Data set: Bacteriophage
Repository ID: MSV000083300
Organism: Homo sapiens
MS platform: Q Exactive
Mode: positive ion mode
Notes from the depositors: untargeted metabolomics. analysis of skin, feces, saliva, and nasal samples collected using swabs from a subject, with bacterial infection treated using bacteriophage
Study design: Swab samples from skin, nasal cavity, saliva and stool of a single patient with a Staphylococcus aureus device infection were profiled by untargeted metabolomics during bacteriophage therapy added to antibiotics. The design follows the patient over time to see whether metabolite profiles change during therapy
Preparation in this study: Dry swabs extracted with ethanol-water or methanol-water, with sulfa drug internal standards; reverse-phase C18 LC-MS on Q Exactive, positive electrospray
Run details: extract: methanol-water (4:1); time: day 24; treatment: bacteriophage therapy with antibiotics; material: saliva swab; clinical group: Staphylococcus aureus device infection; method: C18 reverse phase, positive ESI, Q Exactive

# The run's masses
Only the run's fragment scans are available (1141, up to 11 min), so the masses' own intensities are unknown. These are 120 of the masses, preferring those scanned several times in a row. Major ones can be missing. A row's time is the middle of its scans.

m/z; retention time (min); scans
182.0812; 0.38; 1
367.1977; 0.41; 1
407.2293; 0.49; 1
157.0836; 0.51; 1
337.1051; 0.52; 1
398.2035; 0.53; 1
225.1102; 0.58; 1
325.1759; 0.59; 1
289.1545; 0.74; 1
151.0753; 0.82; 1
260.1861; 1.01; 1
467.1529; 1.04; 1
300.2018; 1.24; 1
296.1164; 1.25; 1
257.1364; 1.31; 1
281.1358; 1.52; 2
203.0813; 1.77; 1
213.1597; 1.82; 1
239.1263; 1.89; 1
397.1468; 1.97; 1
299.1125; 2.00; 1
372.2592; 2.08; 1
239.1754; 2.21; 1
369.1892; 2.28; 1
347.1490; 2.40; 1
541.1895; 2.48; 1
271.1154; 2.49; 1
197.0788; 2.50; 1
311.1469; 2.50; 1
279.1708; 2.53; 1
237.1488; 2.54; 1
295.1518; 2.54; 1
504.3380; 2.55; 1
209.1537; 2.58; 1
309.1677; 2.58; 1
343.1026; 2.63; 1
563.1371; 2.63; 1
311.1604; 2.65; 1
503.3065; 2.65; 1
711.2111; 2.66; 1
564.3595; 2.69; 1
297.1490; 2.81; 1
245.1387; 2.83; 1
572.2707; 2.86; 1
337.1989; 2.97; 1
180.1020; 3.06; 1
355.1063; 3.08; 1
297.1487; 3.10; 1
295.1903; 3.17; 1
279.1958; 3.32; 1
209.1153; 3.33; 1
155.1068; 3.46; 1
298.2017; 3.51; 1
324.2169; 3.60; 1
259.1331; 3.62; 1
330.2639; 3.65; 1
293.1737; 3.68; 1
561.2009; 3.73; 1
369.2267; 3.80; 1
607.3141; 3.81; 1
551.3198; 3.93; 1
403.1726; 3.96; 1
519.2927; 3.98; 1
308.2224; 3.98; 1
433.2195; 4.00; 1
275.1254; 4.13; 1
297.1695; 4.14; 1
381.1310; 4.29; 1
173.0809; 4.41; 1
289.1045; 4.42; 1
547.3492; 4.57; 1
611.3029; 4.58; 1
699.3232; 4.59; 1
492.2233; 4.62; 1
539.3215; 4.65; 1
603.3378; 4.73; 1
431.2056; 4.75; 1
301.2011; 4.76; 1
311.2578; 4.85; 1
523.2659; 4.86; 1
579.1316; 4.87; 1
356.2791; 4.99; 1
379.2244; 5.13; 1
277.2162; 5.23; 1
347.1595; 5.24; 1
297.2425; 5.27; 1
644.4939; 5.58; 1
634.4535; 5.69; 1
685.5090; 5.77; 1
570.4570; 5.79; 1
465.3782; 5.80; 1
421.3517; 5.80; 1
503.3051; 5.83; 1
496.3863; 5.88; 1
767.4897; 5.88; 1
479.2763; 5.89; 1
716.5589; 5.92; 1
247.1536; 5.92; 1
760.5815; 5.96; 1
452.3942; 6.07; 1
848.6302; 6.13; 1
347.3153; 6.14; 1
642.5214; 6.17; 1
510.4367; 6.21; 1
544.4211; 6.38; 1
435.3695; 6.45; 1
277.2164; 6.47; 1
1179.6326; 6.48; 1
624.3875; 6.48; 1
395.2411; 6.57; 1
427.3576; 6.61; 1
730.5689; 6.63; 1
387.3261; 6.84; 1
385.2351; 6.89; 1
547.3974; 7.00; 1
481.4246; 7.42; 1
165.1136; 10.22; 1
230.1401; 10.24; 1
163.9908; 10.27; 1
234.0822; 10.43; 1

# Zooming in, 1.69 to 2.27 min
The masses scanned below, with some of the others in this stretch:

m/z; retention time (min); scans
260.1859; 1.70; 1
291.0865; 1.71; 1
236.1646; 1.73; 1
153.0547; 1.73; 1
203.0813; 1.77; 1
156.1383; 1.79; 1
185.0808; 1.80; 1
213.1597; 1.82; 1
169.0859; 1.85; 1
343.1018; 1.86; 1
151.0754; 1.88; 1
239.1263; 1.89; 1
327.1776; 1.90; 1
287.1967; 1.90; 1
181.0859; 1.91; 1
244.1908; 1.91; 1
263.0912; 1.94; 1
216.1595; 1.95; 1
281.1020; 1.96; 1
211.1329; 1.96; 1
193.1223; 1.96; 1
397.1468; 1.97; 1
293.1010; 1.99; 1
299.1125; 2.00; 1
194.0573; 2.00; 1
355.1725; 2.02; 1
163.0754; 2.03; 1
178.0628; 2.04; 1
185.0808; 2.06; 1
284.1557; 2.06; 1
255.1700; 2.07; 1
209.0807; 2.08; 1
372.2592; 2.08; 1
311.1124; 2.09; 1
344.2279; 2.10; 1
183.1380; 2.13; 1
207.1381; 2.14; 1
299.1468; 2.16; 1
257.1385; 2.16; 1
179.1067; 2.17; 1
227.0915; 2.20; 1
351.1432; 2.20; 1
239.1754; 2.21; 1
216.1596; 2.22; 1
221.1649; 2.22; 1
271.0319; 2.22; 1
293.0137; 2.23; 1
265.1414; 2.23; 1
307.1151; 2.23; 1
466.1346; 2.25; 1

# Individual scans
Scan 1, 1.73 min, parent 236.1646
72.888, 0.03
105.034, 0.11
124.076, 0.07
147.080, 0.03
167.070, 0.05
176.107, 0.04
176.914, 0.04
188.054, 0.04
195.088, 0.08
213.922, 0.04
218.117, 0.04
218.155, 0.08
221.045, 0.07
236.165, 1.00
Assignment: Likely formula C14H21NO2 ([M+H]+, ion C14H22NO2+).

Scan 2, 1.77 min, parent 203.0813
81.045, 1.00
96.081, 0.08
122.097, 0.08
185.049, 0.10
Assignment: Ion formula probably C11H11N2O2+.
Peaks: m/z 81.045 C4H5N2+
Structure candidates for C11H10N2O2 [M+H]+, most likely first: 1H-imidazol-5-ylmethyl benzoate, O=C(OCc1cnc[nH]1)c1ccccc1 0.16; other 0.84

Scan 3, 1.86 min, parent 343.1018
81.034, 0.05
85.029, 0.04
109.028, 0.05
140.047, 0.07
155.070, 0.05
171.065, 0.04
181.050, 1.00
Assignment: [M+H-H2O]+ of C15H20O10; a weak lead is COc1cc(C(=O)OCC2OC(O)C(O)C(O)C2O)cc(OC)c1O or something close to it. Likely class: Tannins.
Peaks: m/z 81.034 C5H5O+; m/z 85.029 C4H5O2+; m/z 109.028 C6H5O2+; m/z 155.070 C8H11O3+; m/z 171.065 C8H11O4+; m/z 181.050 C9H9O4+

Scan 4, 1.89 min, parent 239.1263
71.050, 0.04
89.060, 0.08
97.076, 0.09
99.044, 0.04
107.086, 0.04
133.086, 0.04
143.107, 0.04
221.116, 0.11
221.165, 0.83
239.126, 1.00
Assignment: Ion formula probably C11H20NaO4+.

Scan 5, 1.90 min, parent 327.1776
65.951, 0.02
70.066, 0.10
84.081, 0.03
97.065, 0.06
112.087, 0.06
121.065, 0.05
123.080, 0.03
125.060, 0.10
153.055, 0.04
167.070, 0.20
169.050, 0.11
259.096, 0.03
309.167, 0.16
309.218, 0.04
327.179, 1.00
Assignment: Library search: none. Formula: undetermined. Losses from the precursor: H2O to 309.167. By mass alone: 125.060 C7H9O2+, 121.065 C8H9O+, 112.087 C5H10N3+, 97.065 C6H9O+, 84.081 C5H10N+, 70.066 C4H8N+.

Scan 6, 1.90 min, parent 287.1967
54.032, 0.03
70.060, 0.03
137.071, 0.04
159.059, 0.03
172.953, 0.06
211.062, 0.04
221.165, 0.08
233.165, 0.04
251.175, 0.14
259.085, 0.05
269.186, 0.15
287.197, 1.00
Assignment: Likely formula C14H26N2O4 ([M+H]+, ion C14H27N2O4+).
Peaks: m/z 137.071 C7H9N2O+; m/z 221.165 C13H21N2O+; m/z 233.165 C14H21N2O+ (3 H2O lost); m/z 251.175 C14H23N2O2+ (2 H2O lost); m/z 269.186 C14H25N2O3+ (H2O lost); m/z 287.197 C14H27N2O4+ precursor

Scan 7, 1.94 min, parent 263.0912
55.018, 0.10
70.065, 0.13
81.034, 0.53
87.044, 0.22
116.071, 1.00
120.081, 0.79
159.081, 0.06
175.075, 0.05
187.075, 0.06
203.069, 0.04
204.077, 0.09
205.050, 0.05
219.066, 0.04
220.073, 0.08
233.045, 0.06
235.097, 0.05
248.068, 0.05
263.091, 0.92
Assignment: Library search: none. Formula: undetermined. By mass alone: 120.081 C8H10N+, 116.071 C5H10NO2+, 87.044 C4H7O2+, 81.034 C5H5O+, 70.065 C4H8N+, 55.018 C3H3O+.

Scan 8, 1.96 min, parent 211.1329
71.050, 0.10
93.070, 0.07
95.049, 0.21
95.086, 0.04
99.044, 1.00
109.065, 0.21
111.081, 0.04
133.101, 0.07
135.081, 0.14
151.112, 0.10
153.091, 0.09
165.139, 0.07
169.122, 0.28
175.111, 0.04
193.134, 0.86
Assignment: Likely formula C12H18O3 ([M+H]+, ion C12H19O3+).
Peaks: m/z 71.050 C4H7O+; m/z 93.070 C7H9+; m/z 95.049 C6H7O+; m/z 95.086 C7H11+; m/z 99.044 C5H7O2+; m/z 109.065 C7H9O+; m/z 111.081 C7H11O+; m/z 133.101 C10H13+ (C2H6O3 lost); m/z 135.081 C9H11O+ (C3H8O2 lost); m/z 151.112 C10H15O+ (C2H4O2 lost); m/z 153.091 C9H13O2+ (C3H6O lost); m/z 169.122 C10H17O2+ (C2H2O lost); m/z 175.111 C12H15O+ (2 H2O lost)

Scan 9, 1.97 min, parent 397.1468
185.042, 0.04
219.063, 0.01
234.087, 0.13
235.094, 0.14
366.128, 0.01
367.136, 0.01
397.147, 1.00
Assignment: [M+Na]+ of C17H26O9; a weak lead is Dihydrosyringin, COc1cc(CCCO)cc(OC)c1OC1OC(CO)C(O)C(O)C1O or something close to it.
Peaks: m/z 185.042 C6H10NaO5+; m/z 219.063 C10H12NaO4+; m/z 234.087 C11H15NaO4+•; m/z 235.094 C11H16NaO4+; m/z 367.136 C16H24NaO8+ (CH2O lost); m/z 397.147 C17H26NaO9+ precursor

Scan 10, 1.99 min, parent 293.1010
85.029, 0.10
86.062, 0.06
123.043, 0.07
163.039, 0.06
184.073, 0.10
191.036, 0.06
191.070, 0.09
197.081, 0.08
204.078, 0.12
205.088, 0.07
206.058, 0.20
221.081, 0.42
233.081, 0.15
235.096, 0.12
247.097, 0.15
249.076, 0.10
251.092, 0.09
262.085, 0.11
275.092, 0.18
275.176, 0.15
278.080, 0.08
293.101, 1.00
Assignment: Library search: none. Formula: undetermined. Losses from the precursor: C2H4O2 to 233.081. By mass alone: 85.029 C4H5O2+.

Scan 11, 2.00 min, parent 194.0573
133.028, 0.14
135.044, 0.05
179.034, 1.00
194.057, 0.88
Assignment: Probably not a sample metabolite as such: calcium adduct ion, CaC4H14N2O4+.

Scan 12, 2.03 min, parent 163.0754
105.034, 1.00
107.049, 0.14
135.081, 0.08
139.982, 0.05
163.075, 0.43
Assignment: The ion is C10H11O2+.
Peaks: m/z 105.034 C7H5O+ (C3H6O lost); m/z 107.049 C7H7O+ (C3H4O lost); m/z 135.081 C9H11O+ (CO lost); m/z 163.075 C10H11O2+ precursor
Structure candidates for C10H10O2 [M+H]+, most likely first: Allyl benzoate, C=CCOC(=O)c1ccccc1 0.26; Benzoylacetone, CC(=O)CC(=O)c1ccccc1 0.10; cyclopropyl benzoate, O=C(OC1CC1)c1ccccc1 0.06; other 0.58

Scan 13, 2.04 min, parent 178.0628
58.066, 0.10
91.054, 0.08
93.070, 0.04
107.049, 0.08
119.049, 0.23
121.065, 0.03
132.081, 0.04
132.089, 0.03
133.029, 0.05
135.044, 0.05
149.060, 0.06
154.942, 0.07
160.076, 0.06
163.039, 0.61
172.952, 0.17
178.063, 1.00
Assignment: Probably not a sample metabolite as such: calcium adduct ion, CaC4H14N2O3+.

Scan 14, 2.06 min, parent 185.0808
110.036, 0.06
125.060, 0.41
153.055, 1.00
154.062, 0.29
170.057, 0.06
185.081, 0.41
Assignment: Level 2: 3,4,5-Trimethoxyphenol | C9H12O4 | [M+H]+ | COc1c(OC)cc(O)cc1OC. Belongs to Benzenoids > Phenols.
Peaks: m/z 125.060 C7H9O2+ (C2H4O2 lost); m/z 153.055 C8H9O3+ (CH4O lost); m/z 154.062 C8H10O3+•; m/z 185.081 C9H13O4+ precursor

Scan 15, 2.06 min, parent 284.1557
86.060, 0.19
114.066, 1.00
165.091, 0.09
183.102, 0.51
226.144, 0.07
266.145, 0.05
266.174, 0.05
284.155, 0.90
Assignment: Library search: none. Formula: undetermined. By mass alone: 114.066 C4H8N3O+.

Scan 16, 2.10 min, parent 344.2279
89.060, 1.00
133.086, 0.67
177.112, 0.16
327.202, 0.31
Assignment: C14H30O8, seen as [M+NH4]+; assigned to heptaethylene glycol, OCCOCCOCCOCCOCCOCCOCCO. Likely class: Organooxygen compounds.
Peaks: m/z 89.060 C4H9O2+; m/z 133.086 C6H13O3+; m/z 177.112 C8H17O4+; m/z 327.202 C14H31O8+ (NH3 lost)
Structure candidates for C14H30O8 [M+NH4]+, most likely first: heptaethylene glycol, OCCOCCOCCOCCOCCOCCOCCO 0.96; other 0.04

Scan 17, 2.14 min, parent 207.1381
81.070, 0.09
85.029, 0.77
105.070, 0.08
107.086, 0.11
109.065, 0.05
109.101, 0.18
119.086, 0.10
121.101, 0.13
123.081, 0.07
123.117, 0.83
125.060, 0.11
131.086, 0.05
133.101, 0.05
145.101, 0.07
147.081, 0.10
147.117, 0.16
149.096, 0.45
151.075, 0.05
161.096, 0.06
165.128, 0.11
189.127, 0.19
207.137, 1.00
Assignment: The ion is C13H19O2+.
Peaks: m/z 81.070 C6H9+; m/z 85.029 C4H5O2+; m/z 105.070 C8H9+; m/z 107.086 C8H11+; m/z 109.065 C7H9O+ (C6H10O lost); m/z 109.101 C8H13+ (C5H6O2 lost); m/z 119.086 C9H11+ (C4H8O2 lost); m/z 121.101 C9H13+ (C4H6O2 lost); m/z 123.081 C8H11O+ (C5H8O lost); m/z 123.117 C9H15+ (C4H4O2 lost); m/z 125.060 C7H9O2+ (C6H10 lost); m/z 131.086 C10H11+ (C3H8O2 lost); m/z 133.101 C10H13+ (C3H6O2 lost); m/z 145.101 C11H13+ (C2H6O2 lost); m/z 147.081 C10H11O+ (C3H8O lost); m/z 147.117 C11H15+ (C2H4O2 lost); m/z 149.096 C10H13O+ (C3H6O lost); m/z 151.075 C9H11O2+ (C4H8 lost); m/z 161.096 C11H13O+ (C2H6O lost); m/z 165.128 C11H17O+ (C2H2O lost); m/z 189.127 C13H17O+ (H2O lost); m/z 207.137 C13H19O2+ precursor

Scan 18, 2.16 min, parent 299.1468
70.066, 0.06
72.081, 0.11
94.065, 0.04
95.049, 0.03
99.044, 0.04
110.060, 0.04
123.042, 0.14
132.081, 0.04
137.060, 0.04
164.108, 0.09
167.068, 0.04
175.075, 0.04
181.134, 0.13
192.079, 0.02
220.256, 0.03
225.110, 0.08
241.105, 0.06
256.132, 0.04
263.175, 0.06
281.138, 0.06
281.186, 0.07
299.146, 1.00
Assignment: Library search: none. Formula: undetermined. By mass alone: 164.108 C10H14NO+, 132.081 C9H10N+, 110.060 C6H8NO+, 99.044 C5H7O2+, 95.049 C6H7O+, 94.065 C6H8N+, 72.081 C4H10N+, 70.066 C4H8N+.

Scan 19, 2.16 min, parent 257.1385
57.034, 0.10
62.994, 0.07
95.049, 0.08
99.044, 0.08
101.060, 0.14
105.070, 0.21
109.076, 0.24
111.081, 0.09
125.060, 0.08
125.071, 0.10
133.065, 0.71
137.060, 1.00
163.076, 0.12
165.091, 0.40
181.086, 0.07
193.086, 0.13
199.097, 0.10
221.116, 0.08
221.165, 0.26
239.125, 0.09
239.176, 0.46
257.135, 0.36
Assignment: Ion formula probably C13H21O5+.
Peaks: m/z 57.034 C3H5O+; m/z 95.049 C6H7O+; m/z 99.044 C5H7O2+; m/z 101.060 C5H9O2+; m/z 105.070 C8H9+; m/z 111.081 C7H11O+; m/z 125.060 C7H9O2+; m/z 133.065 C9H9O+; m/z 137.060 C8H9O2+; m/z 163.076 C10H11O2+; m/z 165.091 C10H13O2+ (C3H8O3 lost); m/z 181.086 C10H13O3+ (C3H8O2 lost); m/z 193.086 C11H13O3+; m/z 199.097 C10H15O4+ (C3H6O lost); m/z 221.116 C13H17O3+ (2 H2O lost)
Structure candidates for C13H20O5 [M+H]+, most likely first: 2-[4-(3-Hydroxypropyl)-2-methoxyphenoxy]-1,3-propanediol, COc1cc(CCCO)ccc1OC(CO)CO 0.34; other 0.66

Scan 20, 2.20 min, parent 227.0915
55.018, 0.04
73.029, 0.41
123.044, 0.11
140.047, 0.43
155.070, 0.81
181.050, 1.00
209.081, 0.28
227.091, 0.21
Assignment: Likely COc1cc(C(=O)CCO)cc(OC)c1O (C11H14O5, [M+H]+). Likely class: Organooxygen compounds.
Peaks: m/z 55.018 C3H3O+; m/z 73.029 C3H5O2+; m/z 123.044 C7H7O2+; m/z 140.047 C7H8O3+•; m/z 155.070 C8H11O3+ (C3H4O2 lost); m/z 181.050 C9H9O4+ (C2H6O lost); m/z 209.081 C11H13O4+ (H2O lost); m/z 227.091 C11H15O5+ precursor
Structure candidates for C11H14O5 [M+H]+, most likely first: COc1cc(C(=O)CCO)cc(OC)c1O 0.73; other 0.27

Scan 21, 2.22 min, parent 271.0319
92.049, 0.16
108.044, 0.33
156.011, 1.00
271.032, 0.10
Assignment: sulfamethizole, C9H10N4O2S2, [M+H]+, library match (level 2). SMILES c1(N)ccc(S(=O)(=O)Nc2nnc(C)s2)cc1.
Peaks: m/z 92.049 C6H6N+; m/z 108.044 C6H6NO+; m/z 156.011 C6H6NO2S+; m/z 271.032 C9H11N4O2S2+ precursor

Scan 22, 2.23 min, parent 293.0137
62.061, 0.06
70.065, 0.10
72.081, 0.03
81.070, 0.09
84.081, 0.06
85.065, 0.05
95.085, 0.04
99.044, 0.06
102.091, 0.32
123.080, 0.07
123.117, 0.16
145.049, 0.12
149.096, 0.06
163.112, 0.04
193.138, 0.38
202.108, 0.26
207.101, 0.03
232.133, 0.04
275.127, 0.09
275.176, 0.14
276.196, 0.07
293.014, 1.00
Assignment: Appears at about the same time as scan 21, and together they fit one molecule, C9H10N4O2S2, as [M+H]+ there and [M+Na]+ here. That would make the ion C9H10N4NaO2S2+.

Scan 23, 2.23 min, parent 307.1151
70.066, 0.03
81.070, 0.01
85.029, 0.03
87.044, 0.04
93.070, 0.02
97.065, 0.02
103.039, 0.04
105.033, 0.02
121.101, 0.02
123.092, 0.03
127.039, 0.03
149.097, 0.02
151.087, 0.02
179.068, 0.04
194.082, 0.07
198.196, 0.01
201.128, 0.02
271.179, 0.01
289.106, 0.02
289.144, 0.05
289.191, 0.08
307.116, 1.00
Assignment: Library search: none. Formula: undetermined. By mass alone: 151.087 C8H11N2O+, 149.097 C10H13O+, 127.039 C6H7O3+, 123.092 C7H11N2+, 121.101 C9H13+, 103.039 C4H7O3+, 97.065 C6H9O+, 93.070 C7H9+, 87.044 C4H7O2+, 85.029 C4H5O2+, 81.070 C6H9+, 70.066 C4H8N+.

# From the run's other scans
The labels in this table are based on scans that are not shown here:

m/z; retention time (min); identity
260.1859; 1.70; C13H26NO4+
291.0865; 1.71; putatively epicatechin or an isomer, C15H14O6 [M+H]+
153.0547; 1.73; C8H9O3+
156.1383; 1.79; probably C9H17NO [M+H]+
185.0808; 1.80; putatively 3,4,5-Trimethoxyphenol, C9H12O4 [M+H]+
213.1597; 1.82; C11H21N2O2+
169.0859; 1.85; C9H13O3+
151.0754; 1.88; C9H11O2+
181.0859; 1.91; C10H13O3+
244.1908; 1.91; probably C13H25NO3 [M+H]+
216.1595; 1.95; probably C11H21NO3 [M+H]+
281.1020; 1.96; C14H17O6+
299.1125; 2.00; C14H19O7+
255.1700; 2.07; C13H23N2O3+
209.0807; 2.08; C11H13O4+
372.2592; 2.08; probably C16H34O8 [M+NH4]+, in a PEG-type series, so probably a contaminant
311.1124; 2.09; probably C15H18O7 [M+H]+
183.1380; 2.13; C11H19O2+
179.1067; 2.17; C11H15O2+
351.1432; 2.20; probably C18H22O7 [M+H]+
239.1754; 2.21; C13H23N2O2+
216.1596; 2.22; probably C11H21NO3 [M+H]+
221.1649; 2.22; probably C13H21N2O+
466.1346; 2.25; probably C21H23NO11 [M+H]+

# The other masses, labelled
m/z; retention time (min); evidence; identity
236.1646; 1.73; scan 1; probably C14H21NO2 [M+H]+
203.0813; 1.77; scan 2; tentatively C11H11N2O2+
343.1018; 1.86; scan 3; tentatively COc1cc(C(=O)OCC2OC(O)C(O)C(O)C2O)cc(OC)c1O or an isomer, C15H20O10 [M+H-H2O]+
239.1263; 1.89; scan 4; tentatively C11H20NaO4+
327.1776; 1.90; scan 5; unknown
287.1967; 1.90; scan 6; probably C14H26N2O4 [M+H]+
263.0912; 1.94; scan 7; unknown
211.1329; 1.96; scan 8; probably C12H18O3 [M+H]+
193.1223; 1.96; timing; probably [M+H-H2O]+ of the molecule that gives 211.1329 (C12H18O3)
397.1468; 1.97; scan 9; tentatively Dihydrosyringin or an isomer, C17H26O9 [M+Na]+
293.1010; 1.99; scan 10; unknown
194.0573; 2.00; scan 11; probably a calcium adduct ion
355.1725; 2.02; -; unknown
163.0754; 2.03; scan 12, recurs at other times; C10H11O2+ (perhaps background, or a peak's tail)
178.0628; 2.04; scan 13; probably a calcium adduct ion
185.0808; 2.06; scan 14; putatively 3,4,5-Trimethoxyphenol, C9H12O4 [M+H]+
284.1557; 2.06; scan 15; unknown
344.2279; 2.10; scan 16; heptaethylene glycol, C14H30O8 [M+NH4]+, usually a lab contaminant
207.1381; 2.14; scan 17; C13H19O2+
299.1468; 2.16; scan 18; unknown
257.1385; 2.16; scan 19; tentatively C13H21O5+
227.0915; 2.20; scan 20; likely COc1cc(C(=O)CCO)cc(OC)c1O, C11H14O5 [M+H]+
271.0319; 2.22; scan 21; putatively sulfamethizole, C9H10N4O2S2 [M+H]+, often an added standard
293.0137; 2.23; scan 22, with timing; probably [M+Na]+ of the molecule that gives 271.0319 (putatively sulfamethizole), often an added standard
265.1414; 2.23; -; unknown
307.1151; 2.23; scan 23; unknown

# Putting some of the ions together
- At 1.96 min, 2 masses probably come from one molecule, C12H18O3: 211.1329 [M+H]+ and 193.1223 [M+H-H2O]+.
- At 2.22 min, 2 masses probably come from one molecule, putatively sulfamethizole (C9H10N4O2S2), often an added standard: 271.0319 [M+H]+ and 293.0137 [M+Na]+.